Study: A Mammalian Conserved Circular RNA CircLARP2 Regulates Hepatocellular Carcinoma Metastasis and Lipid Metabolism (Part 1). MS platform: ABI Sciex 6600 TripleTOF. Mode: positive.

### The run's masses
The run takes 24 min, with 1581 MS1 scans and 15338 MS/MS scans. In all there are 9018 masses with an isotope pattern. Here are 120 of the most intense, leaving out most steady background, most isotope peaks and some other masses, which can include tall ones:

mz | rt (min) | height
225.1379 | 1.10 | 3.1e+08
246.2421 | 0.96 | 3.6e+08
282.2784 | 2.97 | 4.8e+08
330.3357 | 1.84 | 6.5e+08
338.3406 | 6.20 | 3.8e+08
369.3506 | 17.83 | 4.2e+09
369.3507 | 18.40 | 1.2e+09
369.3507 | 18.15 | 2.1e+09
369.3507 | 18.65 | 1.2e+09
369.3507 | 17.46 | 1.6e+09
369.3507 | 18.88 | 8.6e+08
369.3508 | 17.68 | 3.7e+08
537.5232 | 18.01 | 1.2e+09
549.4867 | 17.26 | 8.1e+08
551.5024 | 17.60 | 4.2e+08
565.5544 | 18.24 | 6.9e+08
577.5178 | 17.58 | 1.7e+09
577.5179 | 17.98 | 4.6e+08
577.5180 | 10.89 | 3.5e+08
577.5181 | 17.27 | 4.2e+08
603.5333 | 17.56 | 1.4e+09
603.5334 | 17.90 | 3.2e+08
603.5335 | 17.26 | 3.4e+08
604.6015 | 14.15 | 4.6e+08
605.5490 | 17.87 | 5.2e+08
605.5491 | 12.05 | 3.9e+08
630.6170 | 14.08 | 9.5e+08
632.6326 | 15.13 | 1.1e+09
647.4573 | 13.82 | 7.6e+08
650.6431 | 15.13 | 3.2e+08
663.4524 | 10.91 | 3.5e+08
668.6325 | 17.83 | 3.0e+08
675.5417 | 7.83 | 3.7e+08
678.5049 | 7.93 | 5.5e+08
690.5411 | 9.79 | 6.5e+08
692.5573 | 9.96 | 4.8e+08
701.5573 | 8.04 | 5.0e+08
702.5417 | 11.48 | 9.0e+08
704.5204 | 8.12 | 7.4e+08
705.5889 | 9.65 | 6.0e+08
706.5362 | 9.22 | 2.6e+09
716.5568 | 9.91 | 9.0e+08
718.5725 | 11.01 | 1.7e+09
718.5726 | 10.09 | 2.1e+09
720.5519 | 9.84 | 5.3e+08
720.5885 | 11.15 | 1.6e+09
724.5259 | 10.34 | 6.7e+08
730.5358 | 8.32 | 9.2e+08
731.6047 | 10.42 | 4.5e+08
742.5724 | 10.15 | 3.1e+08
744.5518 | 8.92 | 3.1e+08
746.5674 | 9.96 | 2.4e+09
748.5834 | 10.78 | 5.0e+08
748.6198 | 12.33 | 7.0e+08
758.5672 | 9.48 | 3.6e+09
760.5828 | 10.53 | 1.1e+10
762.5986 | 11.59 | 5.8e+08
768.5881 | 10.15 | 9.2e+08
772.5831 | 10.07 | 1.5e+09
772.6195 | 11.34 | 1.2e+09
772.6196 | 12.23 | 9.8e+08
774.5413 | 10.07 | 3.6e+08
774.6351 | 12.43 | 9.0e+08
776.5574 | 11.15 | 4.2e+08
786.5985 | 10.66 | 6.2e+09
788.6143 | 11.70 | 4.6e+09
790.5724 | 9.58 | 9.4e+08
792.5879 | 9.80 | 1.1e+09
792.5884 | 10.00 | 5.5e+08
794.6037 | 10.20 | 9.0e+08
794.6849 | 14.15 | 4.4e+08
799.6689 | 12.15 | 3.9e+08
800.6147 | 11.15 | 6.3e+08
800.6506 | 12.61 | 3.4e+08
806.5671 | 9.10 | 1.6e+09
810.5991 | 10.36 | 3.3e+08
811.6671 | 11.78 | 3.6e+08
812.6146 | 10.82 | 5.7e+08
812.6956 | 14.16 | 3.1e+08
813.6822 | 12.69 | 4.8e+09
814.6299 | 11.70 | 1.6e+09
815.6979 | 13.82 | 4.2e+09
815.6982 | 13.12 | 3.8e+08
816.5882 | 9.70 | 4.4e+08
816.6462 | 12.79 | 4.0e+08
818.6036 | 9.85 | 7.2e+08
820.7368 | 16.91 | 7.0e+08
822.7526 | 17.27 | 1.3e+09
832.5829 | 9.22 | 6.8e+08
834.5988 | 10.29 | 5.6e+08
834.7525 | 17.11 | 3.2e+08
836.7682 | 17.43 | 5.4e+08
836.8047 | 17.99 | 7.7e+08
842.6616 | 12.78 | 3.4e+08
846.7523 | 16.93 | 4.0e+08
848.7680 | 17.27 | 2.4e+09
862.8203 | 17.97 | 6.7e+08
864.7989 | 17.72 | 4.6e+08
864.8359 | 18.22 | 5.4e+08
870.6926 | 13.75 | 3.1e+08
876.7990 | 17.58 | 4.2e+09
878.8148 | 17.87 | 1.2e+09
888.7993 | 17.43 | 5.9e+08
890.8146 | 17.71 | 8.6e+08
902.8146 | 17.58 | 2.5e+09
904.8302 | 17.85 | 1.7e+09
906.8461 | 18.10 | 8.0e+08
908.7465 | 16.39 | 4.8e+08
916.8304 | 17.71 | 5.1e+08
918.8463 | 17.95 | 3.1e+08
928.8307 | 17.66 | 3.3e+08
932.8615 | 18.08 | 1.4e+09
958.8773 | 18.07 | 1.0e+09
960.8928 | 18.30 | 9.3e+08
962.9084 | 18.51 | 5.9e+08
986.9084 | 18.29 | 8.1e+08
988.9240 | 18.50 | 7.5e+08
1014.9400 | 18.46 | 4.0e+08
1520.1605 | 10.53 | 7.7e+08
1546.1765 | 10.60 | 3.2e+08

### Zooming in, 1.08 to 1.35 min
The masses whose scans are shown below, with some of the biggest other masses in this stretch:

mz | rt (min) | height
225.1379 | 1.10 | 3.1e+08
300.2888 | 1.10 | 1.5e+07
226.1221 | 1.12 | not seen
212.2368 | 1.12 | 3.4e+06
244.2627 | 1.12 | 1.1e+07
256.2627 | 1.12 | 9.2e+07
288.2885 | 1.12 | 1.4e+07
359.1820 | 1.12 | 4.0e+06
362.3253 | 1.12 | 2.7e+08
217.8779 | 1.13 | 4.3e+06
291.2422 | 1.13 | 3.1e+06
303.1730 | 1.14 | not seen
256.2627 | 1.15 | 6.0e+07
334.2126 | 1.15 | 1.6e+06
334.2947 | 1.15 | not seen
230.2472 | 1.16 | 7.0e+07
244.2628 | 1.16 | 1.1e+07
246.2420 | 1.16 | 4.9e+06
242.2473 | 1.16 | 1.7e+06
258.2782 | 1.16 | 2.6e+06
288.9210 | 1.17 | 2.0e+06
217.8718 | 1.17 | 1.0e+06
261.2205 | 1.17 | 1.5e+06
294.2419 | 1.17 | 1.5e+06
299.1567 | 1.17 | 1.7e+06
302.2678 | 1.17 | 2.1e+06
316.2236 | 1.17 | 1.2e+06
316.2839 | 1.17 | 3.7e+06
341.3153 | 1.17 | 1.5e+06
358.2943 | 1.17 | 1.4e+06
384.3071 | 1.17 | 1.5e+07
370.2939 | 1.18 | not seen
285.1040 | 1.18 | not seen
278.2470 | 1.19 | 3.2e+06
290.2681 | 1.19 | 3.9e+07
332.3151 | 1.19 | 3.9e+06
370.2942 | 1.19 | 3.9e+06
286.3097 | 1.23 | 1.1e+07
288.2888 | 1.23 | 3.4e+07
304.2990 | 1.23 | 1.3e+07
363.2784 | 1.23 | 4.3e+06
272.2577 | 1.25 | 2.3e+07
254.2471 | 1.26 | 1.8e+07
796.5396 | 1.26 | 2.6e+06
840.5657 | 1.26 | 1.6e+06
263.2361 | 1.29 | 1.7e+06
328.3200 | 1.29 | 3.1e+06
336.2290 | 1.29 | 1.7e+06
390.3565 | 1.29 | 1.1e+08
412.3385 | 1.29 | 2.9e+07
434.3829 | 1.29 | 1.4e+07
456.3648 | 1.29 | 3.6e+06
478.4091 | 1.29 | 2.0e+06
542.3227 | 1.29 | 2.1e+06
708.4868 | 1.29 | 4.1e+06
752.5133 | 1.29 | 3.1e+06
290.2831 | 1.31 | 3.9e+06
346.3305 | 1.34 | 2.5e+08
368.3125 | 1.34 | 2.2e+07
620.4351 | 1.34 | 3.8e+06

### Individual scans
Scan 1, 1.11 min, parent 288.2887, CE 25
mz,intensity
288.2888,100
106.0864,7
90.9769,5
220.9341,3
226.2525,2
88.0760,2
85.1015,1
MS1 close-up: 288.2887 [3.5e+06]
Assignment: The ion is C17H38NO2+. Confidence 1.00.

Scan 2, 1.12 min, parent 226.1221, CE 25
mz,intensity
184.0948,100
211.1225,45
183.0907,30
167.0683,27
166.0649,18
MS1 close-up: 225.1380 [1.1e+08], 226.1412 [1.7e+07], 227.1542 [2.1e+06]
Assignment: Best ion formula, uncertain: C15H16NO+. Another ion of the same compound would help confirm this.

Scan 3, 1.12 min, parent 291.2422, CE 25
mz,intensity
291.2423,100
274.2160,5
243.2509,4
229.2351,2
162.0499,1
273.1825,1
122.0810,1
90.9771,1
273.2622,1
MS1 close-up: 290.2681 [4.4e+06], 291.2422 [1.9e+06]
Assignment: Precursor loses NH3 to 274.2160. Best ion formula, uncertain: C18H31N2O+.

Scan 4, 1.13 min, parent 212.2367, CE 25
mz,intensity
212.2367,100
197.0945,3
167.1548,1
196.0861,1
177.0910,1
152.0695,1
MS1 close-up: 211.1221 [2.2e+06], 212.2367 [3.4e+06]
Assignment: The ion is C14H30N+. May be an in-source fragment.

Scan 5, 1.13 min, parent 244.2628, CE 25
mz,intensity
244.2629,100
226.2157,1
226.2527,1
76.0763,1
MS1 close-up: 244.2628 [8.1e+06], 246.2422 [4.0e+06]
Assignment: Precursor loses H2O to 226.2527. Assigned ions: 226.2527 C15H32N+, 76.0763 C3H10NO+. Best ion formula, uncertain: C15H34NO+.

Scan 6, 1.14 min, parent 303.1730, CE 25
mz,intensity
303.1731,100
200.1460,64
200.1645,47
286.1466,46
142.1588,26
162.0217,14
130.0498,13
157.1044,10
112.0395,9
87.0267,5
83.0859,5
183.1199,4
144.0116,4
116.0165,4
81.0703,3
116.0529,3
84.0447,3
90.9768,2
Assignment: Precursor loses NH3 to 286.1466. [M+H]+ of C14H26N2O3S; probably 2-[(2-octyl-1,3-thiazolidine-4-carbonyl)amino]acetic acid, CCCCCCCCC1NC(C(=O)NCC(=O)O)CS1 or a near isomer. Confidence 0.71. Likely class: Carboxylic acids and derivatives.

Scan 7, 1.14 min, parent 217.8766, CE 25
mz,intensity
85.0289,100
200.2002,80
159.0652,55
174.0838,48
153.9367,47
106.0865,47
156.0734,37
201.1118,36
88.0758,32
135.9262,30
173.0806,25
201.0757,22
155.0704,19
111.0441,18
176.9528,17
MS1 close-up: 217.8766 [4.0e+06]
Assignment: No formula scored well. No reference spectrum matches.

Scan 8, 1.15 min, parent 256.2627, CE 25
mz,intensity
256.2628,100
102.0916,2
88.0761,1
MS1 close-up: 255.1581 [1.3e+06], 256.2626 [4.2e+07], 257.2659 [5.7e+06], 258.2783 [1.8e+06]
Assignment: C16H34NO+; most likely C16H33NO as [M+H]+. No structure assigned. This scan alone may not settle the call. Confidence 0.84.
Candidates for C16H33NO [M+H]+, with the chance of each: Palmitamide, CCCCCCCCCCCCCCCC(N)=O: 24%; N-methylpentadecanamide, CCCCCCCCCCCCCCC(=O)NC: 4%; N-tetradecylacetamide, CCCCCCCCCCCCCCNC(C)=O: 4%; something else: 68%

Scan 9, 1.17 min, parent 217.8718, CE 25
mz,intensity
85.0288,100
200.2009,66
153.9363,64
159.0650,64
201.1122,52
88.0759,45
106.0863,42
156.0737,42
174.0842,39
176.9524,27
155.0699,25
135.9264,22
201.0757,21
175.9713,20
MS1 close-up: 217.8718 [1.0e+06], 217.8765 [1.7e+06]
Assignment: No formula scored well. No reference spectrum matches. The spectrum may be mixed.

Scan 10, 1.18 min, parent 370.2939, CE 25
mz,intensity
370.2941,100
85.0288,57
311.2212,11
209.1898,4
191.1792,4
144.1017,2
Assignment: Assigned product ions: 311.2212 C18H31O4+, 209.1898 C14H25O+, 191.1792 C14H23+, 85.0288 C4H5O2+. Level 3: CAR 14:1 | C21H39NO4 | [M+H]+.

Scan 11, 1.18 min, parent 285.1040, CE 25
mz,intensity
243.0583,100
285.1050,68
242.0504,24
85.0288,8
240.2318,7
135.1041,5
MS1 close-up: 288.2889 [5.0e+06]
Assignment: Precursor loses C3H6 to 243.0583. Best ion formula, uncertain: C16H17N2OS+. Confidence 0.56.

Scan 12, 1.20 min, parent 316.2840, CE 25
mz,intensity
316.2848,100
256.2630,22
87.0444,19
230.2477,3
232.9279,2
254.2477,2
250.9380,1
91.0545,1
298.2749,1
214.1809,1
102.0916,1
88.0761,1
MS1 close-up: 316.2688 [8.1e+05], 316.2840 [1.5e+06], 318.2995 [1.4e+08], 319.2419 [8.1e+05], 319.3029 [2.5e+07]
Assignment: Peaks explained: 256.2630 C16H34NO+, 87.0444 C4H7O2+. The ion is C18H38NO3+. Confidence 1.00.

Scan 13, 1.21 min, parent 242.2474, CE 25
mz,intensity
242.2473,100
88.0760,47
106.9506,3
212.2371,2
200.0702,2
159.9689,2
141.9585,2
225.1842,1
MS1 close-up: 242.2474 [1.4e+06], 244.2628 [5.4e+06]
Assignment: Fragment formulas: 212.2371 C14H30N+, 88.0760 C4H10NO+. C15H32NO+; most likely C15H31NO as [M+H]+. No structure assigned. Confidence 0.72.

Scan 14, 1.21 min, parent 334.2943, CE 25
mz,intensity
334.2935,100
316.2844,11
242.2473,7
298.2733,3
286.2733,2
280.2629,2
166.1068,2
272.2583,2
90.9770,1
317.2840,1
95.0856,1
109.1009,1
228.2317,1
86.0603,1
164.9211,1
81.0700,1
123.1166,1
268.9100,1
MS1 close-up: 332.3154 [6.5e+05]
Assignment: Assigned product ions: 316.2844 C18H38NO3+, 298.2733 C18H36NO2+, 242.2473 C15H32NO+. C18H40NO4+; most likely C18H39NO4 as [M+H]+. No structure assigned. Confidence 0.77.

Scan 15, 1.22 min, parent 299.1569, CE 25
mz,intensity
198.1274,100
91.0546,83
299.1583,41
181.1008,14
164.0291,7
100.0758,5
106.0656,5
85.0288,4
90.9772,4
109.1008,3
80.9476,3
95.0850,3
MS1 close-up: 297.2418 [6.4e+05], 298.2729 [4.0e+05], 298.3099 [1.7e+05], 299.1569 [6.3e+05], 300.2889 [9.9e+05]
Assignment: Peaks explained: 198.1274 C14H16N+, 181.1008 C14H13+, 91.0546 C7H7+. The ion is C18H23N2S+. Confidence 0.98. Likely class: Benzene and substituted derivatives.

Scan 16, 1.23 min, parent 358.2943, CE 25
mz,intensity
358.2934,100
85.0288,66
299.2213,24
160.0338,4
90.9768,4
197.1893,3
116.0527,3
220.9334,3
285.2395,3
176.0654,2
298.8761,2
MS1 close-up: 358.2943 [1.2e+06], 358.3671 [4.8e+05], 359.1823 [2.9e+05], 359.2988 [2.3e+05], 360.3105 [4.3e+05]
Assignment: Precursor loses C3H9N to 299.2213. Candidate ion formulas, none certain: C20H40NO4+ 0.82. If C20H40NO4+: assigned ions: 299.2213 C17H31O4+, 197.1893 C13H25O+, 85.0288 C4H5O2+. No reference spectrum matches.

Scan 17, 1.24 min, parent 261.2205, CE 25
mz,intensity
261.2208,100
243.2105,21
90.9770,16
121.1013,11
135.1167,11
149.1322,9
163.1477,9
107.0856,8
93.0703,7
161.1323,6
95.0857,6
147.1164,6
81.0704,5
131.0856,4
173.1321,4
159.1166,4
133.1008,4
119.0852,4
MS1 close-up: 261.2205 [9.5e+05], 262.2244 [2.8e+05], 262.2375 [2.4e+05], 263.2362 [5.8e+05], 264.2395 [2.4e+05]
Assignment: Fragment formulas: 243.2105 C18H27+, 163.1477 C12H19+, 149.1322 C11H17+, 135.1167 C10H15+, 121.1013 C9H13+, 107.0856 C8H11+. The ion is C18H29O+. May be an in-source fragment. Confidence 1.00.

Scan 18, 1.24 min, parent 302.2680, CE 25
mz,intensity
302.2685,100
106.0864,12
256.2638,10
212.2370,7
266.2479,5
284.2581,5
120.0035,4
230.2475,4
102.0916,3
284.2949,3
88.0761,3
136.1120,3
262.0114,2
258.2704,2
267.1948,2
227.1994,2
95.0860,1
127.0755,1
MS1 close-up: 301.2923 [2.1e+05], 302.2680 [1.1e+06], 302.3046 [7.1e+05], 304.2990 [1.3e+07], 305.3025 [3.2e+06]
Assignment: Assigned product ions: 256.2638 C16H34NO+, 212.2370 C14H30N+, 106.0864 C4H12NO2+. C17H36NO3+; most likely C17H35NO3 as [M+H]+. No structure assigned. Confidence 0.73.

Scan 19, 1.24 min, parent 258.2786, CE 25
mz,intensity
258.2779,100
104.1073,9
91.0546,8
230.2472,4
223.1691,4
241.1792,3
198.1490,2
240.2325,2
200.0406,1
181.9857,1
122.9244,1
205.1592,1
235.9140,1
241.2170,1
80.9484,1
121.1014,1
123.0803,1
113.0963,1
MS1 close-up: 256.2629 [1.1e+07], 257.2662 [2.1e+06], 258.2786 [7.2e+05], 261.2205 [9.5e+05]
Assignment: Precursor loses C2H4 to 230.2472. Assigned ions: 230.2472 C14H32NO+, 104.1073 C5H14NO+. Best ion formula, uncertain: C16H36NO+.

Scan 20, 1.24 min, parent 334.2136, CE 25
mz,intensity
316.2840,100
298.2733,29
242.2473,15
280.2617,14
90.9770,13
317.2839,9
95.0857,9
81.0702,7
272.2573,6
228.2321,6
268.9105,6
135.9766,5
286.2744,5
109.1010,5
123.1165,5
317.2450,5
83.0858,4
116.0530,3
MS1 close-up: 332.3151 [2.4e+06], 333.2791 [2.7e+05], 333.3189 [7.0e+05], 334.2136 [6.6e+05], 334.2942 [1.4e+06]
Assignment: The ion is C18H33KNO2+. Another ion of the same compound would help confirm this. The spectrum may be mixed.

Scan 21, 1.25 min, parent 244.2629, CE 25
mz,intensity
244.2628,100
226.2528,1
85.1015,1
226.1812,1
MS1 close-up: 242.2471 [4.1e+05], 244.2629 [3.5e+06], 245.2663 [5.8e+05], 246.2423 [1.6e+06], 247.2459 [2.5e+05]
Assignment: Assigned product ions: 226.2528 C15H32N+, 85.1015 C6H13+. The ion is C15H34NO+. Confidence 0.97.

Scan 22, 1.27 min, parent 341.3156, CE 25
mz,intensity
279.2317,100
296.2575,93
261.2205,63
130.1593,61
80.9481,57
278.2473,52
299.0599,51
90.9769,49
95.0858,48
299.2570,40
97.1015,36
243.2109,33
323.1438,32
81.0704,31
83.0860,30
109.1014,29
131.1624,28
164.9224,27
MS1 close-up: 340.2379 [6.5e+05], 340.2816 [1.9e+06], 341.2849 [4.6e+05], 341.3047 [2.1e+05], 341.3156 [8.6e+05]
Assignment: Precursor loses C2H7N to 296.2575. Assigned ions: 278.2473 C18H32NO+, 130.1593 C8H20N+. Best ion formula, uncertain: C20H41N2O2+.

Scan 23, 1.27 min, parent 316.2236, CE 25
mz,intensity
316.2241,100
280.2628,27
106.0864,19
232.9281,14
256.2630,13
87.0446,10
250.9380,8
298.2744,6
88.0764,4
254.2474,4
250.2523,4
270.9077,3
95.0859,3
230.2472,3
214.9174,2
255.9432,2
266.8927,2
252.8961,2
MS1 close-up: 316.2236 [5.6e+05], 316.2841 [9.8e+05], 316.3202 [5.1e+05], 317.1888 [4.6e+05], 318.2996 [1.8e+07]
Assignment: The ion is C18H31NNaO2+. Another ion of the same compound would help confirm this. The spectrum may be mixed.

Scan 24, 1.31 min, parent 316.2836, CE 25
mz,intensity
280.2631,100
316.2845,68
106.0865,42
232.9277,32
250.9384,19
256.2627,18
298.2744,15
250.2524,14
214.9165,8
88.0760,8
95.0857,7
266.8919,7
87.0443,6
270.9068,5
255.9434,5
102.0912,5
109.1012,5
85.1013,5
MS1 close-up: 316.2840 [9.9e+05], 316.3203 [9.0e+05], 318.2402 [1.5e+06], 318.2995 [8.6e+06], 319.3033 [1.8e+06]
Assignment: The ion is C18H38NO3+. Confidence 0.98.
Candidates, with the chance of each: FA 18:1+1O, CCCCCCCCC1OC1CCCCCCCC(=O)O as [M+NH4]+: 26%; CC1NC(CCCCCCCCCCC(O)CO)CCC1O as [M+H]+: 5%; something else: 69%

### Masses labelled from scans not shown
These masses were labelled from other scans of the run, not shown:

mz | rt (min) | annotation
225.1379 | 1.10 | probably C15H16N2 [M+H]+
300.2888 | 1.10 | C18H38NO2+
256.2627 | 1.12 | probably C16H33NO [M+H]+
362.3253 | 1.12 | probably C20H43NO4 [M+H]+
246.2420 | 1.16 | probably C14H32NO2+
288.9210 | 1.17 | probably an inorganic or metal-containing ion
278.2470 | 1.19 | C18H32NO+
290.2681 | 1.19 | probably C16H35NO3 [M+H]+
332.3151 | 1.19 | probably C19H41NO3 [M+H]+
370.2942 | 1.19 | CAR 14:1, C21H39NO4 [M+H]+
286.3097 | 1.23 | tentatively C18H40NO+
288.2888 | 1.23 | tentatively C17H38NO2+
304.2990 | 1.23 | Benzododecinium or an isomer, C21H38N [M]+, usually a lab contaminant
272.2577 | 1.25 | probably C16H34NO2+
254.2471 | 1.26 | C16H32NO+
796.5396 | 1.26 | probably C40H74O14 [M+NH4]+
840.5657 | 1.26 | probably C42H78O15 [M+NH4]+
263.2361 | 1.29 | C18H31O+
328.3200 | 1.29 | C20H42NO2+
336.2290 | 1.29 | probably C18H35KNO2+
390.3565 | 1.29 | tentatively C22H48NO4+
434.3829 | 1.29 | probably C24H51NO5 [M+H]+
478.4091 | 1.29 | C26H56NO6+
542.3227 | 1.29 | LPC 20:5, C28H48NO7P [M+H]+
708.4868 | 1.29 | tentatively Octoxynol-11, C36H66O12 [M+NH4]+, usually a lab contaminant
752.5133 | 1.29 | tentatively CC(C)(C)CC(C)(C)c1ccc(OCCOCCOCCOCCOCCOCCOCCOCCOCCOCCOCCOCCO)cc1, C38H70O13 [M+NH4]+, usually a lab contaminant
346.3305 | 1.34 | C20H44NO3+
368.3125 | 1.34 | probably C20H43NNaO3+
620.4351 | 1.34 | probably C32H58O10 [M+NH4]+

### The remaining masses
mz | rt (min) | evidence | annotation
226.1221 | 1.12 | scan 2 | tentatively C15H16NO+ (not in the survey scan, so doubtful)
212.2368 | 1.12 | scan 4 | probably C14H30N+
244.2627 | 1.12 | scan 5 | tentatively C15H34NO+
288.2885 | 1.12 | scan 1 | C17H38NO2+
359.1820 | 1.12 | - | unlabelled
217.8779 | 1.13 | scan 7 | unlabelled
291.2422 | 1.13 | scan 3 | tentatively C18H31N2O+
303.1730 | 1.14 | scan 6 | likely 2-[(2-octyl-1,3-thiazolidine-4-carbonyl)amino]acetic acid or an isomer, C14H26N2O3S [M+H]+ (not in the survey scan, so doubtful)
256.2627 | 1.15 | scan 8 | probably C16H33NO [M+H]+
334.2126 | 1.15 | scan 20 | probably C18H33KNO2+ (the spectrum may be mixed)
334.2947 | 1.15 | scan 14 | probably C18H39NO4 [M+H]+ (not in the survey scan, so doubtful)
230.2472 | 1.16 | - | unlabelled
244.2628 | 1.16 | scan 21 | C15H34NO+
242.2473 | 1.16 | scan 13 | probably C15H31NO [M+H]+
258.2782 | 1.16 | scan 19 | tentatively C16H36NO+
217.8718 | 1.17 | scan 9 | unlabelled
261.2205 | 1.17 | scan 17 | C18H29O+
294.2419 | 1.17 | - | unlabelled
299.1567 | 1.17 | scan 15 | C18H23N2S+
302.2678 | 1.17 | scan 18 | probably C17H35NO3 [M+H]+
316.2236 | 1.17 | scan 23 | probably C18H31NNaO2+ (the spectrum may be mixed)
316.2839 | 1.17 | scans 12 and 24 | C18H38NO3+
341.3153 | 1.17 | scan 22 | tentatively C20H41N2O2+
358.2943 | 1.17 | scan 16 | unlabelled
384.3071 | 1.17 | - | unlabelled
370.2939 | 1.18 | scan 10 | CAR 14:1, C21H39NO4 [M+H]+ (not in the survey scan, so doubtful)
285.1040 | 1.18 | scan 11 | tentatively C16H17N2OS+ (not in the survey scan, so doubtful)
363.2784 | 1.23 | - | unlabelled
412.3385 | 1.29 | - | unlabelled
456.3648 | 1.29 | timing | probably [M+Na]+ of the molecule that gives 434.3829 (C24H51NO5)
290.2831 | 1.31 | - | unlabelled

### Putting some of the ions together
- At 1.29 min, 2 masses probably come from one molecule, C24H51NO5: 434.3829 [M+H]+ and 456.3648 [M+Na]+.